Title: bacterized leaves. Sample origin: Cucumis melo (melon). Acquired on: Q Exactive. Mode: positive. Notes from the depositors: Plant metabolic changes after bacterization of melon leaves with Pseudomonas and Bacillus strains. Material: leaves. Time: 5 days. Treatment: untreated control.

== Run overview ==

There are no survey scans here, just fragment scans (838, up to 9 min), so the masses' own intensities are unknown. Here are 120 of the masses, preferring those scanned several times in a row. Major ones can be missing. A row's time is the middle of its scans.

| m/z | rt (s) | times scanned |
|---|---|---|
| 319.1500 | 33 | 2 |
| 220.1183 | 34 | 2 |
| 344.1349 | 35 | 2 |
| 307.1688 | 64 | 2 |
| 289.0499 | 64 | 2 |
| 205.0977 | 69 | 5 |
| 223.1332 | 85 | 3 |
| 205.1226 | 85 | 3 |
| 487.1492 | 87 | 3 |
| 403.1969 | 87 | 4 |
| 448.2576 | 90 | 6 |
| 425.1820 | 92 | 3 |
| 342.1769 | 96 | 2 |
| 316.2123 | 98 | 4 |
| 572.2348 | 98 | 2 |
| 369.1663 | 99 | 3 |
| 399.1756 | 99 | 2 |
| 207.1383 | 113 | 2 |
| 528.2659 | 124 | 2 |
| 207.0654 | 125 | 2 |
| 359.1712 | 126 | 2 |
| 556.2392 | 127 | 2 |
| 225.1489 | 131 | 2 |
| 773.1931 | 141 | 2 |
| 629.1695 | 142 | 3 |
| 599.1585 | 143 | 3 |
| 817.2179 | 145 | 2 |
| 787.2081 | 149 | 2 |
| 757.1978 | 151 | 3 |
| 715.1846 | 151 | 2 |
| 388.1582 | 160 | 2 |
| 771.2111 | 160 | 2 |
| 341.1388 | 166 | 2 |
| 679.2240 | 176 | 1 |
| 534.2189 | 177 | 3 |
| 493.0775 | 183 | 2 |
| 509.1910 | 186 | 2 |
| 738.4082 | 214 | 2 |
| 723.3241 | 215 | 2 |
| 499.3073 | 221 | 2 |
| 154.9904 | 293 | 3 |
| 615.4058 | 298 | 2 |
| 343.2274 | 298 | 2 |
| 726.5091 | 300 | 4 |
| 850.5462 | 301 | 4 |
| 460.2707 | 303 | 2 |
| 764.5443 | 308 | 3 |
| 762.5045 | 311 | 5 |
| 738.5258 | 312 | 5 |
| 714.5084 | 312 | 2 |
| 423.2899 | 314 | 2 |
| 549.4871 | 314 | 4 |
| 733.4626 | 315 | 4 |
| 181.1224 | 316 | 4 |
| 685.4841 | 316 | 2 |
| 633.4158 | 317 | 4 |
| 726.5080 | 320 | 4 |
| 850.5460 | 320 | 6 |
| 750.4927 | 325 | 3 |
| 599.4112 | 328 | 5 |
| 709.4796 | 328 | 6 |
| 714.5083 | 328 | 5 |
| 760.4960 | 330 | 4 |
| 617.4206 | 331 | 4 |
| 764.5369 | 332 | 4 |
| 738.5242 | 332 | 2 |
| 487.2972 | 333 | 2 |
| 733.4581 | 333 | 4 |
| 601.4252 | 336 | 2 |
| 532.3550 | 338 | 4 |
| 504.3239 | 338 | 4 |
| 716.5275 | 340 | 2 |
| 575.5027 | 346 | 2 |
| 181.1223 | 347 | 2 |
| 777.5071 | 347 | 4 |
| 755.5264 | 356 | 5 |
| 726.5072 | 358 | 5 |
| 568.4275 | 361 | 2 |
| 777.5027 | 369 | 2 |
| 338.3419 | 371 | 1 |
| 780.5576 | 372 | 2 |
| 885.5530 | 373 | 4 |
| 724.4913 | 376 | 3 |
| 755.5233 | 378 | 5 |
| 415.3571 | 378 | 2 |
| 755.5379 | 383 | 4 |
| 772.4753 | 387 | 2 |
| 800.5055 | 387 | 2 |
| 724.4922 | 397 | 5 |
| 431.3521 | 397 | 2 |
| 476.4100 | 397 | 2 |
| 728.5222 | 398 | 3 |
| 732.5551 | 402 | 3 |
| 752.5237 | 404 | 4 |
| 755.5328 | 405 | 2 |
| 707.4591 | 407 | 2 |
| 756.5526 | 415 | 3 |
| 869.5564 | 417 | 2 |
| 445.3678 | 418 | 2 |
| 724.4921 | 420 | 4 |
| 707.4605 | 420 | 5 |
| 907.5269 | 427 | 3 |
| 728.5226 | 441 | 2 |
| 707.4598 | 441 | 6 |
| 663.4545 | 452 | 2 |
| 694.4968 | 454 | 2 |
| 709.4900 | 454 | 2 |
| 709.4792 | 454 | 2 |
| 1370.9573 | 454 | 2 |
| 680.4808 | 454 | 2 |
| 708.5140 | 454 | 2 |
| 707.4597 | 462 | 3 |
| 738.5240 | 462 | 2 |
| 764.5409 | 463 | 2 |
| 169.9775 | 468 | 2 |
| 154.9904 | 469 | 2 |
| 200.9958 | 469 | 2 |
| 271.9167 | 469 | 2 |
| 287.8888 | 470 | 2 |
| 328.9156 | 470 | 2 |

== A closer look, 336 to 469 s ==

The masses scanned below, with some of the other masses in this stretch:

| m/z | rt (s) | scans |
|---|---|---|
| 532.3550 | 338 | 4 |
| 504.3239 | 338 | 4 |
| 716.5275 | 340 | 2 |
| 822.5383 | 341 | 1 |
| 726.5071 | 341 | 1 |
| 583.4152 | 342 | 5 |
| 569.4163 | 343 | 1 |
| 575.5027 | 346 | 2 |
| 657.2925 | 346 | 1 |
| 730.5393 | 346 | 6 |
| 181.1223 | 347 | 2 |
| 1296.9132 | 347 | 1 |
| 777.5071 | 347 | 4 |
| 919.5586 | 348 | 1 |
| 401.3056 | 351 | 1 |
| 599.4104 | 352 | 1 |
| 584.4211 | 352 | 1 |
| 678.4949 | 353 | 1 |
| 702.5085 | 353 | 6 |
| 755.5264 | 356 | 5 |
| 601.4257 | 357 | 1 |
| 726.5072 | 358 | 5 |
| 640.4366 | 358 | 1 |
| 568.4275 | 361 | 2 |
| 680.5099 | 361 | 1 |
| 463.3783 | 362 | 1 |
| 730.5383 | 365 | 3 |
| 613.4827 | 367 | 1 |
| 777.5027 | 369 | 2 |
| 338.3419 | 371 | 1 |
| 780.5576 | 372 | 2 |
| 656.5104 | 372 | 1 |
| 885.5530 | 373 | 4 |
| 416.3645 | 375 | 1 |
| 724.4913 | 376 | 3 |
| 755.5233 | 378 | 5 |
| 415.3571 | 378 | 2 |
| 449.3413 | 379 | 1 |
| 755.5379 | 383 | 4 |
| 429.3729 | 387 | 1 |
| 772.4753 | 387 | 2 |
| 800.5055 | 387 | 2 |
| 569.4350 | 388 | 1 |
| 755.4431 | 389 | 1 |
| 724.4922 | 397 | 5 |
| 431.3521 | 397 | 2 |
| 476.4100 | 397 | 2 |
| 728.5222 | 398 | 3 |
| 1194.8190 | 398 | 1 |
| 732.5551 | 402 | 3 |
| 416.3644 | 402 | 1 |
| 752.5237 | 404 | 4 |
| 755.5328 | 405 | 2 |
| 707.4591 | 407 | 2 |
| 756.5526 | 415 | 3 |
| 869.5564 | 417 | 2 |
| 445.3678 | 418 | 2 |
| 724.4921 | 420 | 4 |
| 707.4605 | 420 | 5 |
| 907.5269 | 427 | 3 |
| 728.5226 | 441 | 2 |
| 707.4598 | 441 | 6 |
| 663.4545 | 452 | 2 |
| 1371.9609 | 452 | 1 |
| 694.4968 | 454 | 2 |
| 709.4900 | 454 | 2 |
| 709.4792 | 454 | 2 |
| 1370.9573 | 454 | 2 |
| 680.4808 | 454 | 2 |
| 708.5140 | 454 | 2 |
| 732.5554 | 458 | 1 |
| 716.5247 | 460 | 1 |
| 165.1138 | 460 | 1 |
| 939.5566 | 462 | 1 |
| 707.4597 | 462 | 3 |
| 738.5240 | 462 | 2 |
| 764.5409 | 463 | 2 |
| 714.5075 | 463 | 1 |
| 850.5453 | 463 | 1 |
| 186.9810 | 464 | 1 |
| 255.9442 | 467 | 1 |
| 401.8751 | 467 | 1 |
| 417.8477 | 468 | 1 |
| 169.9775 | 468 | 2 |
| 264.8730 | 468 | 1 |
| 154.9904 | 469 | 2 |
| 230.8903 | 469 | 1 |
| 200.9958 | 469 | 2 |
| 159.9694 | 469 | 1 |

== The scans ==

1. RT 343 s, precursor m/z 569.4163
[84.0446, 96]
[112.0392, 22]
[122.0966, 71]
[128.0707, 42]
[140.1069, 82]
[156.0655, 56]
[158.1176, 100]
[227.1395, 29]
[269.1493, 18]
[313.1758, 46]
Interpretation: Tentative composition C31H57N2O7+.
Peak formulas, by exact mass:
m/z 313.1758 C15H25N2O5+
m/z 269.1493 C13H21N2O4+
m/z 227.1395 C11H19N2O3+
m/z 158.1176 C8H16NO2+
m/z 156.0655 C7H10NO3+
m/z 140.1069 C8H14NO+
m/z 128.0707 C6H10NO2+
m/z 122.0966 C8H12N+
m/z 112.0392 C5H6NO2+
m/z 84.0446 C4H6NO+

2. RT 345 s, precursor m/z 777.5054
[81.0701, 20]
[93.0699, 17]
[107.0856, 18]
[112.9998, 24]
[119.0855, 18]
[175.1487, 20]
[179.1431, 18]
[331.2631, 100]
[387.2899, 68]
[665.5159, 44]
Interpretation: Fragments with one fitting formula: 119.0855 C9H11+, 107.0856 C8H11+, 93.0699 C7H9+, 81.0701 C6H9+. Formula: undetermined. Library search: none.

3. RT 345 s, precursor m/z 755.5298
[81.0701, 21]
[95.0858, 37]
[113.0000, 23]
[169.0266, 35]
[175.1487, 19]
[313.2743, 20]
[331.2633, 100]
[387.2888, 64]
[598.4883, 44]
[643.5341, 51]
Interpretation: Fragments with one fitting formula: 95.0858 C7H11+, 81.0701 C6H9+. Formula: undetermined. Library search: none.

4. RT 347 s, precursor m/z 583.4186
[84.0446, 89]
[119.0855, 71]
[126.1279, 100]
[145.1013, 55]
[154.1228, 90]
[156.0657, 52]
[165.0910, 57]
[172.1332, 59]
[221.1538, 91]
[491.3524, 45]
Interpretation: Fragments with one fitting formula: 172.1332 C9H18NO2+, 156.0657 C7H10NO3+, 154.1228 C9H16NO+, 145.1013 C11H13+, 126.1279 C8H16N+, 119.0855 C9H11+, 84.0446 C4H6NO+. Formula: undetermined. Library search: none.

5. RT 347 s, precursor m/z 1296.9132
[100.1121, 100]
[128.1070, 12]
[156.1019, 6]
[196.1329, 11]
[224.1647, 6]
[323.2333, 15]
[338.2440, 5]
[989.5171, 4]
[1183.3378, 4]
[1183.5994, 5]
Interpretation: Fragments with one fitting formula: 156.1019 C8H14NO2+, 128.1070 C7H14NO+, 100.1121 C6H14N+. Formula: undetermined. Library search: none.

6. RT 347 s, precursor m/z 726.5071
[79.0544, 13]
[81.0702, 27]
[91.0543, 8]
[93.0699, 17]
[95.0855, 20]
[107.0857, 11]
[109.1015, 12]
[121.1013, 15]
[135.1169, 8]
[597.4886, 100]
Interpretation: Tentatively CCC=CCC=CCC=CCCCCCCCC(=O)OC(COC(=O)CCCCCCCC=CCC=CCCCCC)COP(=O)(O)OC or a related isomer (C40H69O8P, [M+NH4]+).
Peak formulas, by exact mass:
m/z 597.4886 C39H65O4+
m/z 135.1169 C10H15+
m/z 121.1013 C9H13+
m/z 109.1015 C8H13+
m/z 107.0857 C8H11+
m/z 95.0855 C7H11+
m/z 93.0699 C7H9+
m/z 91.0543 C7H7+
m/z 81.0702 C6H9+
m/z 79.0544 C6H7+

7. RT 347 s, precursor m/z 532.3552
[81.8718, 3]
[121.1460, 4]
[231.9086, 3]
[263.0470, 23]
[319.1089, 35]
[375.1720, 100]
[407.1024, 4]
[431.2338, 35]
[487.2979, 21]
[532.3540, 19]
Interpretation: Losses from the precursor: C2H7N to 487.2979. Formula candidates: C31H51NO4P+ 0.74. Top candidate: [M+H]+ of C31H50NO4P. Under C31H51NO4P+: peaks explained: 487.2979 C29H44O4P+, 431.2338 C25H36O4P+, 375.1720 C21H28O4P+, 319.1089 C17H20O4P+, 263.0470 C13H12O4P+. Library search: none.

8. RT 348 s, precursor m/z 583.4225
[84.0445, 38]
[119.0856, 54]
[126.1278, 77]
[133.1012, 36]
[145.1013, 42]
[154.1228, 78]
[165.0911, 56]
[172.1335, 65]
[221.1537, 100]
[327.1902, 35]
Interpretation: Fragments with one fitting formula: 172.1335 C9H18NO2+, 154.1228 C9H16NO+, 145.1013 C11H13+, 133.1012 C10H13+, 126.1278 C8H16N+, 119.0856 C9H11+, 84.0445 C4H6NO+. Formula candidates: C34H55N4O4+ 0.34. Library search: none.

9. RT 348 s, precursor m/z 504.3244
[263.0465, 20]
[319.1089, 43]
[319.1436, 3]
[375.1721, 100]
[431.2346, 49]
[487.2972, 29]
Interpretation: [M+NH4]+ of C29H43O4P; best candidate, uncertain: CC(C)(C)c1cc2c(c(C(C)(C)C)c1)OP(=O)(O)Oc1c(cc(C(C)(C)C)cc1C(C)(C)C)C2.
Possible structures for C29H43O4P [M+NH4]+ (probability):
63% CC(C)(C)c1cc2c(c(C(C)(C)C)c1)OP(=O)(O)Oc1c(cc(C(C)(C)C)cc1C(C)(C)C)C2
37% not listed
Peak formulas, by exact mass:
m/z 487.2972 C29H44O4P+ (loss of NH3)
m/z 431.2346 C25H36O4P+ (loss of C4H11N)
m/z 375.1721 C21H28O4P+ (loss of C8H19N)
m/z 319.1089 C17H20O4P+ (loss of C12H27N)
m/z 263.0465 C13H12O4P+

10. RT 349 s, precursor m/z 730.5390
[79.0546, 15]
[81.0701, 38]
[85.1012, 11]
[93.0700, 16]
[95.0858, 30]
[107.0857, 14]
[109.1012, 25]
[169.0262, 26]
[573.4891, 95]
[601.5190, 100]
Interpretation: Tentative composition C40H77NO8P+.
Peak formulas, by exact mass:
m/z 601.5190 C39H69O4+
m/z 573.4891 C37H65O4+
m/z 169.0262 C4H10O5P+
m/z 109.1012 C8H13+
m/z 107.0857 C8H11+
m/z 95.0858 C7H11+
m/z 93.0700 C7H9+
m/z 85.1012 C6H13+
m/z 81.0701 C6H9+
m/z 79.0546 C6H7+

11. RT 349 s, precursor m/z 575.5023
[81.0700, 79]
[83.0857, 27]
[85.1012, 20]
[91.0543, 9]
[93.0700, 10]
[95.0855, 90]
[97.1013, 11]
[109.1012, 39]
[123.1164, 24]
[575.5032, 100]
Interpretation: Tentative composition C37H67O4+. This spectrum alone may not be enough to confirm it.
Peak formulas, by exact mass:
m/z 575.5032 C37H67O4+ (precursor)
m/z 123.1164 C9H15+
m/z 109.1012 C8H13+
m/z 97.1013 C7H13+
m/z 95.0855 C7H11+
m/z 93.0700 C7H9+
m/z 91.0543 C7H7+
m/z 85.1012 C6H13+
m/z 83.0857 C6H11+
m/z 81.0700 C6H9+

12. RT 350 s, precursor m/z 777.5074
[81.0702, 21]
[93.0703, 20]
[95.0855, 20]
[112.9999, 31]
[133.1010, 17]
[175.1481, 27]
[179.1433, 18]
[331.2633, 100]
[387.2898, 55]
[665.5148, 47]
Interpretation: Fragments with one fitting formula: 133.1010 C10H13+, 95.0855 C7H11+, 93.0703 C7H9+, 81.0702 C6H9+. Formula: undetermined. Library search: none.

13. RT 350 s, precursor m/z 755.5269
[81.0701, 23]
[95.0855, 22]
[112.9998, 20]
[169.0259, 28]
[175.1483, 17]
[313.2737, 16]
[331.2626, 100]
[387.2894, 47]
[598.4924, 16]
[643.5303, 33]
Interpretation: Fragments with one fitting formula: 95.0855 C7H11+, 81.0701 C6H9+. Formula candidates: C41H77N2O6P2+ 0.08. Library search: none.

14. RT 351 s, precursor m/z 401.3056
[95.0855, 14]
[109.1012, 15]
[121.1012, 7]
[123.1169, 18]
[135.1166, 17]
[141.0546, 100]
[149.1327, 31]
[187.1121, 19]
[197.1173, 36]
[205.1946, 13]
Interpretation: Ion formula C26H41O3+; adduct and structure open. Class: Prenol lipids.
Peak formulas, by exact mass:
m/z 205.1946 C15H25+ (loss of C11H16O3)
m/z 197.1173 C11H17O3+
m/z 187.1121 C13H15O+
m/z 149.1327 C11H17+
m/z 141.0546 C7H9O3+
m/z 135.1166 C10H15+
m/z 123.1169 C9H15+
m/z 121.1012 C9H13+
m/z 109.1012 C8H13+
m/z 95.0855 C7H11+

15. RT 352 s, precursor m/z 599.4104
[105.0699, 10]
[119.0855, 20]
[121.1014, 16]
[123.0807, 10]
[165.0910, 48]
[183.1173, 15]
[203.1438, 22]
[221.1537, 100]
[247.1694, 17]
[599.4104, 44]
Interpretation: Tentative composition C40H55O4+.
Peak formulas, by exact mass:
m/z 599.4104 C40H55O4+ (precursor)
m/z 247.1694 C16H23O2+
m/z 221.1537 C14H21O2+
m/z 203.1438 C14H19O+
m/z 183.1173 C14H15+
m/z 165.0910 C10H13O2+
m/z 123.0807 C8H11O+
m/z 121.1014 C9H13+
m/z 119.0855 C9H11+
m/z 105.0699 C8H9+

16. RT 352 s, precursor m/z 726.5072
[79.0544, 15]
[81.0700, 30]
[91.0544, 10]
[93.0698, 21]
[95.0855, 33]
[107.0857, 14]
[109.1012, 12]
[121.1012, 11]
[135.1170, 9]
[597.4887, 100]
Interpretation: Tentatively CCC=CCC=CCC=CCCCCCCCC(=O)OC(COC(=O)CCCCCCCC=CCC=CCCCCC)COP(=O)(O)OC or a related isomer (C40H69O8P, [M+NH4]+). Class: Glycerophospholipids.
Peak formulas, by exact mass:
m/z 597.4887 C39H65O4+
m/z 135.1170 C10H15+
m/z 121.1012 C9H13+
m/z 109.1012 C8H13+
m/z 107.0857 C8H11+
m/z 95.0855 C7H11+
m/z 93.0698 C7H9+
m/z 91.0544 C7H7+
m/z 81.0700 C6H9+
m/z 79.0544 C6H7+

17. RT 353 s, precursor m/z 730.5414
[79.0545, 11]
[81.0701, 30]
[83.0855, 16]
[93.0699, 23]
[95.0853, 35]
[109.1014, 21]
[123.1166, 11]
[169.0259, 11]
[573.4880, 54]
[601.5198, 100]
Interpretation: Tentative composition C40H77NO8P+.
Peak formulas, by exact mass:
m/z 601.5198 C39H69O4+
m/z 573.4880 C37H65O4+
m/z 169.0259 C4H10O5P+
m/z 123.1166 C9H15+
m/z 109.1014 C8H13+
m/z 95.0853 C7H11+
m/z 93.0699 C7H9+
m/z 83.0855 C6H11+
m/z 81.0701 C6H9+
m/z 79.0545 C6H7+

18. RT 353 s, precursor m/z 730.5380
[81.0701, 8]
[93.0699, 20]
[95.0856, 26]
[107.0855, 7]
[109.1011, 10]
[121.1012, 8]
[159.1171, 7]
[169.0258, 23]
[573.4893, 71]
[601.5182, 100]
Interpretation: Tentative composition C40H77NO8P+.
Peak formulas, by exact mass:
m/z 601.5182 C39H69O4+
m/z 573.4893 C37H65O4+
m/z 169.0258 C4H10O5P+
m/z 159.1171 C12H15+
m/z 121.1012 C9H13+
m/z 109.1011 C8H13+
m/z 107.0855 C8H11+
m/z 95.0856 C7H11+
m/z 93.0699 C7H9+
m/z 81.0701 C6H9+

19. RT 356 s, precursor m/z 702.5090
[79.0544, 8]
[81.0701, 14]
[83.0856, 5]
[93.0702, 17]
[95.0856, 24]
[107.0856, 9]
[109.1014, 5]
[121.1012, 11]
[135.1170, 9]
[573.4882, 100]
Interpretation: Tentatively CCC=CCC=CCC=CCCCCCCCC(=O)OC(COC(=O)CCCCCCCCCCCCCCC)COP(=O)(O)OC or a related isomer (C38H69O8P, [M+NH4]+).
Peak formulas, by exact mass:
m/z 573.4882 C37H65O4+
m/z 135.1170 C10H15+
m/z 121.1012 C9H13+
m/z 109.1014 C8H13+
m/z 107.0856 C8H11+
m/z 95.0856 C7H11+
m/z 93.0702 C7H9+
m/z 83.0856 C6H11+
m/z 81.0701 C6H9+
m/z 79.0544 C6H7+

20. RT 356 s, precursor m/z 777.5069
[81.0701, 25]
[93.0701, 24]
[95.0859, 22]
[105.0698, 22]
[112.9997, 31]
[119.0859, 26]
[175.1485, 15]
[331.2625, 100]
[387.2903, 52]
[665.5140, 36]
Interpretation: Fragments with one fitting formula: 119.0859 C9H11+, 105.0698 C8H9+, 95.0859 C7H11+, 93.0701 C7H9+, 81.0701 C6H9+. Formula: undetermined. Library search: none.

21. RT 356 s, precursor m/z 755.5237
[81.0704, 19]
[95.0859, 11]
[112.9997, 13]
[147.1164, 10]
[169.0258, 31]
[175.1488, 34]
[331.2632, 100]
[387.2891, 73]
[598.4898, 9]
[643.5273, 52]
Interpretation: Fragments with one fitting formula: 147.1164 C11H15+, 95.0859 C7H11+, 81.0704 C6H9+. Formula: undetermined. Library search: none.

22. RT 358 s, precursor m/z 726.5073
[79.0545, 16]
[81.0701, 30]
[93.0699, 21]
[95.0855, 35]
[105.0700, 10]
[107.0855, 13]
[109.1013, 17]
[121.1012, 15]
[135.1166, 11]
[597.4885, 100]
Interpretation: Tentatively CCC=CCC=CCC=CCCCCCCCC(=O)OC(COC(=O)CCCCCCCC=CCC=CCCCCC)COP(=O)(O)OC or a related isomer (C40H69O8P, [M+NH4]+). Class: Glycerophospholipids.
Peak formulas, by exact mass:
m/z 597.4885 C39H65O4+
m/z 135.1166 C10H15+
m/z 121.1012 C9H13+
m/z 109.1013 C8H13+
m/z 107.0855 C8H11+
m/z 105.0700 C8H9+
m/z 95.0855 C7H11+
m/z 93.0699 C7H9+
m/z 81.0701 C6H9+
m/z 79.0545 C6H7+

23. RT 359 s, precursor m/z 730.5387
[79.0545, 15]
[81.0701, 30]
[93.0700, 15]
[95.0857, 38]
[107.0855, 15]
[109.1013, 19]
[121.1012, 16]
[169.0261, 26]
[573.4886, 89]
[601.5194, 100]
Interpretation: Tentative composition C40H77NO8P+.
Peak formulas, by exact mass:
m/z 601.5194 C39H69O4+
m/z 573.4886 C37H65O4+
m/z 169.0261 C4H10O5P+
m/z 121.1012 C9H13+
m/z 109.1013 C8H13+
m/z 107.0855 C8H11+
m/z 95.0857 C7H11+
m/z 93.0700 C7H9+
m/z 81.0701 C6H9+
m/z 79.0545 C6H7+

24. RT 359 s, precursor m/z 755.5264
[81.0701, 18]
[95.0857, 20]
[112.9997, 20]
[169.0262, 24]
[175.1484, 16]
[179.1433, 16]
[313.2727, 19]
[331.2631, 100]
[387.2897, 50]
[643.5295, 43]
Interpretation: Fragments with one fitting formula: 95.0857 C7H11+, 81.0701 C6H9+. Formula: undetermined. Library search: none.

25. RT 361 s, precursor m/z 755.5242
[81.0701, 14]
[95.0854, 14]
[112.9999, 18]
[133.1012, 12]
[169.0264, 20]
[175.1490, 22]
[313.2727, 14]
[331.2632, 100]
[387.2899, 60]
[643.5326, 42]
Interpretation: Fragments with one fitting formula: 133.1012 C10H13+, 95.0854 C7H11+, 81.0701 C6H9+. Formula: undetermined. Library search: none.

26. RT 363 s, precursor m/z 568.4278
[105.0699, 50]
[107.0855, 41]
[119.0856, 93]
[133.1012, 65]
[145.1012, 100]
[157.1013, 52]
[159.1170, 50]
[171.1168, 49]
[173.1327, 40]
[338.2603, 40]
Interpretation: Fragments with one fitting formula: 173.1327 C13H17+, 171.1168 C13H15+, 159.1170 C12H15+, 157.1013 C12H13+, 145.1012 C11H13+, 133.1012 C10H13+, 119.0856 C9H11+, 107.0855 C8H11+, 105.0699 C8H9+. Formula candidates: C36H59NO2P+ 0.10. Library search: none.

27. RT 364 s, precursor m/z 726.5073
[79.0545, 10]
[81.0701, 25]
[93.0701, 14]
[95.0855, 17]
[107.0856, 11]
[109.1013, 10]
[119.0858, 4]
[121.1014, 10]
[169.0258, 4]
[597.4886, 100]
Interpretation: Tentatively CCC=CCC=CCC=CCCCCCCCC(=O)OC(COC(=O)CCCCCCCC=CCC=CCCCCC)COP(=O)(O)OC or a related isomer (C40H69O8P, [M+NH4]+).
Peak formulas, by exact mass:
m/z 597.4886 C39H65O4+
m/z 121.1014 C9H13+
m/z 109.1013 C8H13+
m/z 107.0856 C8H11+
m/z 95.0855 C7H11+
m/z 93.0701 C7H9+
m/z 81.0701 C6H9+
m/z 79.0545 C6H7+

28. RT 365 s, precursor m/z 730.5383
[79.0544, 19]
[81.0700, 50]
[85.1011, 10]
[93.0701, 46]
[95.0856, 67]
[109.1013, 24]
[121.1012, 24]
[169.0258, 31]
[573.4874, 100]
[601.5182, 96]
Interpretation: C40H77NO8P+; most likely C40H73O8P as [M+NH4]+. No structure assigned. Class: Glycerophospholipids.
Possible structures for C40H73O8P [M+NH4]+ (probability):
10% CCC=CCC=CCC=CCCCCCCCCCC(=O)OC(COC(=O)CCCCCCCCCCCCCCC)COP(=O)(O)OC
5% CCC=CCC=CCC=CCCCCCCCC(=O)OC(COC(=O)CCCCCCCCCCCCCCC)COP(=O)(O)OCCC (in silico)
4% CCC=CCC=CCC=CCCCCCCCC(=O)OC(COC(=O)CCCCCCCCCCCCCCCCC)COP(=O)(O)OC
81% not listed
Peak formulas, by exact mass:
m/z 601.5182 C39H69O4+
m/z 573.4874 C37H65O4+
m/z 169.0258 C4H10O5P+
m/z 121.1012 C9H13+
m/z 109.1013 C8H13+
m/z 95.0856 C7H11+
m/z 93.0701 C7H9+
m/z 85.1011 C6H13+
m/z 81.0700 C6H9+
m/z 79.0544 C6H7+

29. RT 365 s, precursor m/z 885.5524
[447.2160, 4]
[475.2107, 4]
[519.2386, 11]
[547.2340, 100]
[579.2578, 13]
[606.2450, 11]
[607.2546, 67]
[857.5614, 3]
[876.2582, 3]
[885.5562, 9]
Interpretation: Tentatively Pheophytin-b, C=Cc1c(C)c2cc3nc(c4c5[nH]c(cc6nc(cc1[nH]2)C(C=O)=C6CC)c(C)c5C(=O)C4C(=O)OC)C(CCC(=O)OCC=C(C)CCCC(C)CCCC(C)CCCC(C)C)C3C or a related isomer (C55H72N4O6, [M+H]+). Class: Tetrapyrroles and derivatives.
Peak formulas, by exact mass:
m/z 885.5562 C55H73N4O6+ (precursor)
m/z 607.2546 C35H35N4O6+
m/z 547.2340 C33H31N4O4+
m/z 519.2386 C32H31N4O3+

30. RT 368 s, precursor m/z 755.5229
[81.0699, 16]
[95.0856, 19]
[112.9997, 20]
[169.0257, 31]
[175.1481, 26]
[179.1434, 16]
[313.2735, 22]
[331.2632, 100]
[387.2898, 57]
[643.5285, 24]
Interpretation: Formula candidates: C42H76O9P+ 0.67. Top candidate: [M+H]+ of C42H75O9P. Under C42H76O9P+: fragments: 643.5285 C41H71O5+, 387.2898 C25H39O3+, 331.2632 C22H35O2+, 313.2735 C19H37O3+, 179.1434 C12H19O+, 175.1481 C13H19+, 169.0257 C4H10O5P+, 112.9997 CH6O4P+, 95.0856 C7H11+, 81.0699 C6H9+. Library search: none.

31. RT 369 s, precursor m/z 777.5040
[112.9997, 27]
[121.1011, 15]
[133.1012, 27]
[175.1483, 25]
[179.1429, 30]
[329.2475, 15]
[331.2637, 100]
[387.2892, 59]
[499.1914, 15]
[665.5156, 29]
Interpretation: Fragments with one fitting formula: 133.1012 C10H13+, 121.1011 C9H13+. Formula: undetermined. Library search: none.

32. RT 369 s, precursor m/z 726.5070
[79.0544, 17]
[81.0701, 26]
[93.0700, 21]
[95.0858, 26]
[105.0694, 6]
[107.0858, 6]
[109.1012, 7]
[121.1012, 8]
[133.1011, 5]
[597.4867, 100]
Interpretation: Ion formula C40H73NO8P+; adduct and structure open.

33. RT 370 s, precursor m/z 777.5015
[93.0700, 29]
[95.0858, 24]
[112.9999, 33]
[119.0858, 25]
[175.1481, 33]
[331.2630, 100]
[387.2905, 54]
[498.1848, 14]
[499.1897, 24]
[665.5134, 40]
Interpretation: Fragments with one fitting formula: 119.0858 C9H11+, 95.0858 C7H11+, 93.0700 C7H9+. Formula: undetermined. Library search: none.

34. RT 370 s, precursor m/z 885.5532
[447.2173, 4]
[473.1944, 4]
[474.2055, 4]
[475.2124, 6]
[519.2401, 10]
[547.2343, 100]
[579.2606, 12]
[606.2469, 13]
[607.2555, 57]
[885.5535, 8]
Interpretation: Tentatively Pheophytin-b, C=Cc1c(C)c2cc3nc(c4c5[nH]c(cc6nc(cc1[nH]2)C(C=O)=C6CC)c(C)c5C(=O)C4C(=O)OC)C(CCC(=O)OCC=C(C)CCCC(C)CCCC(C)CCCC(C)C)C3C or a related isomer (C55H72N4O6, [M+H]+).
Peak formulas, by exact mass:
m/z 885.5535 C55H73N4O6+ (precursor)
m/z 607.2555 C35H35N4O6+
m/z 606.2469 C35H34N4O6+•
m/z 579.2606 C34H35N4O5+
m/z 547.2343 C33H31N4O4+
m/z 519.2401 C32H31N4O3+

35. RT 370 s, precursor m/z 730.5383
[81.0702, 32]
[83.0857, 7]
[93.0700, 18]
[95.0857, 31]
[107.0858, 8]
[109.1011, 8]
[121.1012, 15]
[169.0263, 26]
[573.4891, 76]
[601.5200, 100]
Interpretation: Tentative composition C40H77NO8P+.
Peak formulas, by exact mass:
m/z 601.5200 C39H69O4+
m/z 573.4891 C37H65O4+
m/z 169.0263 C4H10O5P+
m/z 121.1012 C9H13+
m/z 109.1011 C8H13+
m/z 107.0858 C8H11+
m/z 95.0857 C7H11+
m/z 93.0700 C7H9+
m/z 83.0857 C6H11+
m/z 81.0702 C6H9+

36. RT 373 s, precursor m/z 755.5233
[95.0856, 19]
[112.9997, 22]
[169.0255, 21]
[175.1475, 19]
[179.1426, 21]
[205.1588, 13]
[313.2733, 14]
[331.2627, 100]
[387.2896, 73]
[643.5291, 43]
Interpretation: Fragments with one fitting formula: 95.0856 C7H11+. Formula: undetermined. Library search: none.

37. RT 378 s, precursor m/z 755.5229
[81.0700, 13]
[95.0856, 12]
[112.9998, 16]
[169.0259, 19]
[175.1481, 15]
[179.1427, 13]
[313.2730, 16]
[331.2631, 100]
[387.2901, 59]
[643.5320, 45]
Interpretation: Formula candidates: C42H76O9P+ 0.65. Top candidate: [M+H]+ of C42H75O9P. Under C42H76O9P+: fragment formulas: 643.5320 C41H71O5+, 387.2901 C25H39O3+, 331.2631 C22H35O2+, 313.2730 C19H37O3+, 179.1427 C12H19O+, 175.1481 C13H19+, 169.0259 C4H10O5P+, 112.9998 CH6O4P+, 95.0856 C7H11+, 81.0700 C6H9+. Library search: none.

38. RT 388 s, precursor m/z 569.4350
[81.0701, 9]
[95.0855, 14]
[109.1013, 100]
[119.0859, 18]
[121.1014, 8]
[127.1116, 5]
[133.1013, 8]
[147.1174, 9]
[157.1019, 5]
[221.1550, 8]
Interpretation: Ion formula C40H57O2+; adduct and structure open. A better scan would help confirm this.
Peak formulas, by exact mass:
m/z 157.1019 C12H13+
m/z 147.1174 C11H15+
m/z 133.1013 C10H13+
m/z 127.1116 C8H15O+
m/z 121.1014 C9H13+
m/z 119.0859 C9H11+
m/z 109.1013 C8H13+
m/z 95.0855 C7H11+
m/z 81.0701 C6H9+

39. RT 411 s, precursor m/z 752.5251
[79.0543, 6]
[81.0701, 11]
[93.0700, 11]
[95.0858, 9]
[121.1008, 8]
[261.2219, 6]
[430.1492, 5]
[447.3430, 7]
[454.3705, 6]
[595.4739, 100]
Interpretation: Ion formula C42H75NO8P+; adduct and structure open.
Peak formulas, by exact mass:
m/z 595.4739 C39H63O4+
m/z 261.2219 C18H29O+
m/z 121.1008 C9H13+
m/z 95.0858 C7H11+
m/z 93.0700 C7H9+
m/z 81.0701 C6H9+
m/z 79.0543 C6H7+

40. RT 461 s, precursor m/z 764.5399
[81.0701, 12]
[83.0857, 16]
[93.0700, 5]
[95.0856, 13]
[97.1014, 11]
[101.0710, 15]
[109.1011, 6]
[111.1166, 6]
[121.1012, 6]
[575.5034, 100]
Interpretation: Fragments with one fitting formula: 121.1012 C9H13+, 111.1166 C8H15+, 109.1011 C8H13+, 101.0710 C4H9N2O+, 97.1014 C7H13+, 95.0856 C7H11+, 83.0857 C6H11+, 81.0701 C6H9+. Formula: undetermined. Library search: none.

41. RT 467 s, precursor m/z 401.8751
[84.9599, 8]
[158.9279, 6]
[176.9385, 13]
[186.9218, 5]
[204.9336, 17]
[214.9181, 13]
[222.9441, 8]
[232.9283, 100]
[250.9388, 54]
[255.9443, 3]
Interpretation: Reads as inorganic or metal-containing ion.

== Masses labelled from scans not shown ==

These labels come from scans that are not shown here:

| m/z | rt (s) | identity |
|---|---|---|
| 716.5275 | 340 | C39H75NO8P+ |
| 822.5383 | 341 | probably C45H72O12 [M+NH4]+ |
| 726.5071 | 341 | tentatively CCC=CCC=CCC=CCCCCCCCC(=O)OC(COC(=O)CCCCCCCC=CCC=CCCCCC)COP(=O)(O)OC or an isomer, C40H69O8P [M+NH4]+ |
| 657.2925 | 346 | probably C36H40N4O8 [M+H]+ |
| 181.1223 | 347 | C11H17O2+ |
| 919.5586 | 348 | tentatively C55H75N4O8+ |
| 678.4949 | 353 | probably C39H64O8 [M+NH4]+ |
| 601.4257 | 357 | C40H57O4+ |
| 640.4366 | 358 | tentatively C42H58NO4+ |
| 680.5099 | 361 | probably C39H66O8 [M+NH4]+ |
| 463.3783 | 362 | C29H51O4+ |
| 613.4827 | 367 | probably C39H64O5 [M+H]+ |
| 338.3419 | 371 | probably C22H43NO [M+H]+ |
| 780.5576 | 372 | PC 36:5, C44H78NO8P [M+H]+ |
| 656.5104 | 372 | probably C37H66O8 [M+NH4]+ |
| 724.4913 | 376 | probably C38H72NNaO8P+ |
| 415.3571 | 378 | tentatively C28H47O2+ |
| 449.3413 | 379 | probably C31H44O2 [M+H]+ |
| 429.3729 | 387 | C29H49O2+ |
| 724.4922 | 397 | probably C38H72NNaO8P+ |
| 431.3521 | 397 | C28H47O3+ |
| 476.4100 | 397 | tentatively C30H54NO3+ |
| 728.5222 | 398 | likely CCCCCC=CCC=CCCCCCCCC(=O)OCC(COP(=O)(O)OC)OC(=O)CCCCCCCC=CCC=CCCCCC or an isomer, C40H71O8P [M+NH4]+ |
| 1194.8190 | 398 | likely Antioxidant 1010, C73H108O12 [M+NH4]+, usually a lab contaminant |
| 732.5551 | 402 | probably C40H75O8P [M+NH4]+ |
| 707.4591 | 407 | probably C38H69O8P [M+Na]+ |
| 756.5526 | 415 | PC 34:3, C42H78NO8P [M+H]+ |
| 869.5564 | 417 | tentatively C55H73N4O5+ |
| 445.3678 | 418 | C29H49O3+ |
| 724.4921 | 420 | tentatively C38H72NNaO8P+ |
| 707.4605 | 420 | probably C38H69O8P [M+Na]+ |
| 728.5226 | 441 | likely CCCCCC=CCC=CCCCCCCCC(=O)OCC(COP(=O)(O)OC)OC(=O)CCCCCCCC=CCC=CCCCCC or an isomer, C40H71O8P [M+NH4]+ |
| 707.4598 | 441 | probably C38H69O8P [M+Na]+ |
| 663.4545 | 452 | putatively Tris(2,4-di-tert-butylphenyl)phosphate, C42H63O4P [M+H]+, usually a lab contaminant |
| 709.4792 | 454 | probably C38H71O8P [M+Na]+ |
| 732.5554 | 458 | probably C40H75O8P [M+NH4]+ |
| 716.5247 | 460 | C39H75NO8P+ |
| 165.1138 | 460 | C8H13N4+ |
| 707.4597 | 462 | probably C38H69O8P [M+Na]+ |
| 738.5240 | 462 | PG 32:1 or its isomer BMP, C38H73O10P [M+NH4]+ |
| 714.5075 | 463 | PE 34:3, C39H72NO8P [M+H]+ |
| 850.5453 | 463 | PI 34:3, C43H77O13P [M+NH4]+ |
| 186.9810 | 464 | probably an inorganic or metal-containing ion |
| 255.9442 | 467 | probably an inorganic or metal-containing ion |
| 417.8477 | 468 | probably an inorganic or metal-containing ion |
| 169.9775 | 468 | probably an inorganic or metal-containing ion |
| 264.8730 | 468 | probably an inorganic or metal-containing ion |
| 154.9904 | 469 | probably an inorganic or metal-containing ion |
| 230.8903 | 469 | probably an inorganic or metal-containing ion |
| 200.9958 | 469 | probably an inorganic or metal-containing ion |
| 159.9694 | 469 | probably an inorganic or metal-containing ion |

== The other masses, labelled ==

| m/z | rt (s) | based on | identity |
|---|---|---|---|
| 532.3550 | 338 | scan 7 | no label |
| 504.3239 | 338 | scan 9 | tentatively CC(C)(C)c1cc2c(c(C(C)(C)C)c1)OP(=O)(O)Oc1c(cc(C(C)(C)C)cc1C(C)(C)C)C2, C29H43O4P [M+NH4]+, usually a lab contaminant |
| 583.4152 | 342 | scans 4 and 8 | no label |
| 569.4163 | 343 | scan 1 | tentatively C31H57N2O7+ |
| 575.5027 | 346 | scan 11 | tentatively C37H67O4+ |
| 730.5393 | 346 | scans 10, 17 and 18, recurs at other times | tentatively C40H77NO8P+ (perhaps background, or a peak's tail) |
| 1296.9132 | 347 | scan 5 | no label |
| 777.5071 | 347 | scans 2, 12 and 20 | no label |
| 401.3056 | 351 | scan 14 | C26H41O3+ |
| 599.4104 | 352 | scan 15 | tentatively C40H55O4+ |
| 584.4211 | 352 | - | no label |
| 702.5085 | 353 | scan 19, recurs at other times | tentatively CCC=CCC=CCC=CCCCCCCCC(=O)OC(COC(=O)CCCCCCCCCCCCCCC)COP(=O)(O)OC or an isomer, C38H69O8P [M+NH4]+ (perhaps background, or a peak's tail) |
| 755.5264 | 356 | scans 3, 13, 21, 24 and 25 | no label |
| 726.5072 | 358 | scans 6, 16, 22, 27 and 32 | tentatively CCC=CCC=CCC=CCCCCCCCC(=O)OC(COC(=O)CCCCCCCC=CCC=CCCCCC)COP(=O)(O)OC or an isomer, C40H69O8P [M+NH4]+ |
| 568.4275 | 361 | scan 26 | no label |
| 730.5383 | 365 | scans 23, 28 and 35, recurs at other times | probably C40H73O8P [M+NH4]+ (perhaps background, or a peak's tail) |
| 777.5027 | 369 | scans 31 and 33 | no label |
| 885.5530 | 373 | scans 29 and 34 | tentatively Pheophytin-b or an isomer, C55H72N4O6 [M+H]+ |
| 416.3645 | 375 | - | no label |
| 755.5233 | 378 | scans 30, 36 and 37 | no label |
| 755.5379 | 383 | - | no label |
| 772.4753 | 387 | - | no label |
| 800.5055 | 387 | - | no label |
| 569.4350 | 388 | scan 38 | probably C40H57O2+ |
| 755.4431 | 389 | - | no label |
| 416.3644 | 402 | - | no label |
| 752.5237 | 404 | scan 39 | C42H75NO8P+ |
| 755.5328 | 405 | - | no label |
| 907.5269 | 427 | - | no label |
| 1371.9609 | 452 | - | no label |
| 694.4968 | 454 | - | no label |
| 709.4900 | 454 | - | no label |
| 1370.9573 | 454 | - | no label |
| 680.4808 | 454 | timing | probably [M+NH4]+ of the molecule that gives 663.4545 (putatively Tris(2,4-di-tert-butylphenyl)phosphate), usually a lab contaminant |
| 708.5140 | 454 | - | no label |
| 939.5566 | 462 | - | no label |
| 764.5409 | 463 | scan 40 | no label |
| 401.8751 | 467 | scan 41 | probably an inorganic or metal-containing ion |

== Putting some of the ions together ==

- At 452 s, 2 masses probably come from one molecule, putatively Tris(2,4-di-tert-butylphenyl)phosphate (C42H63O4P), usually a lab contaminant: 663.4545 [M+H]+ and 680.4808 [M+NH4]+.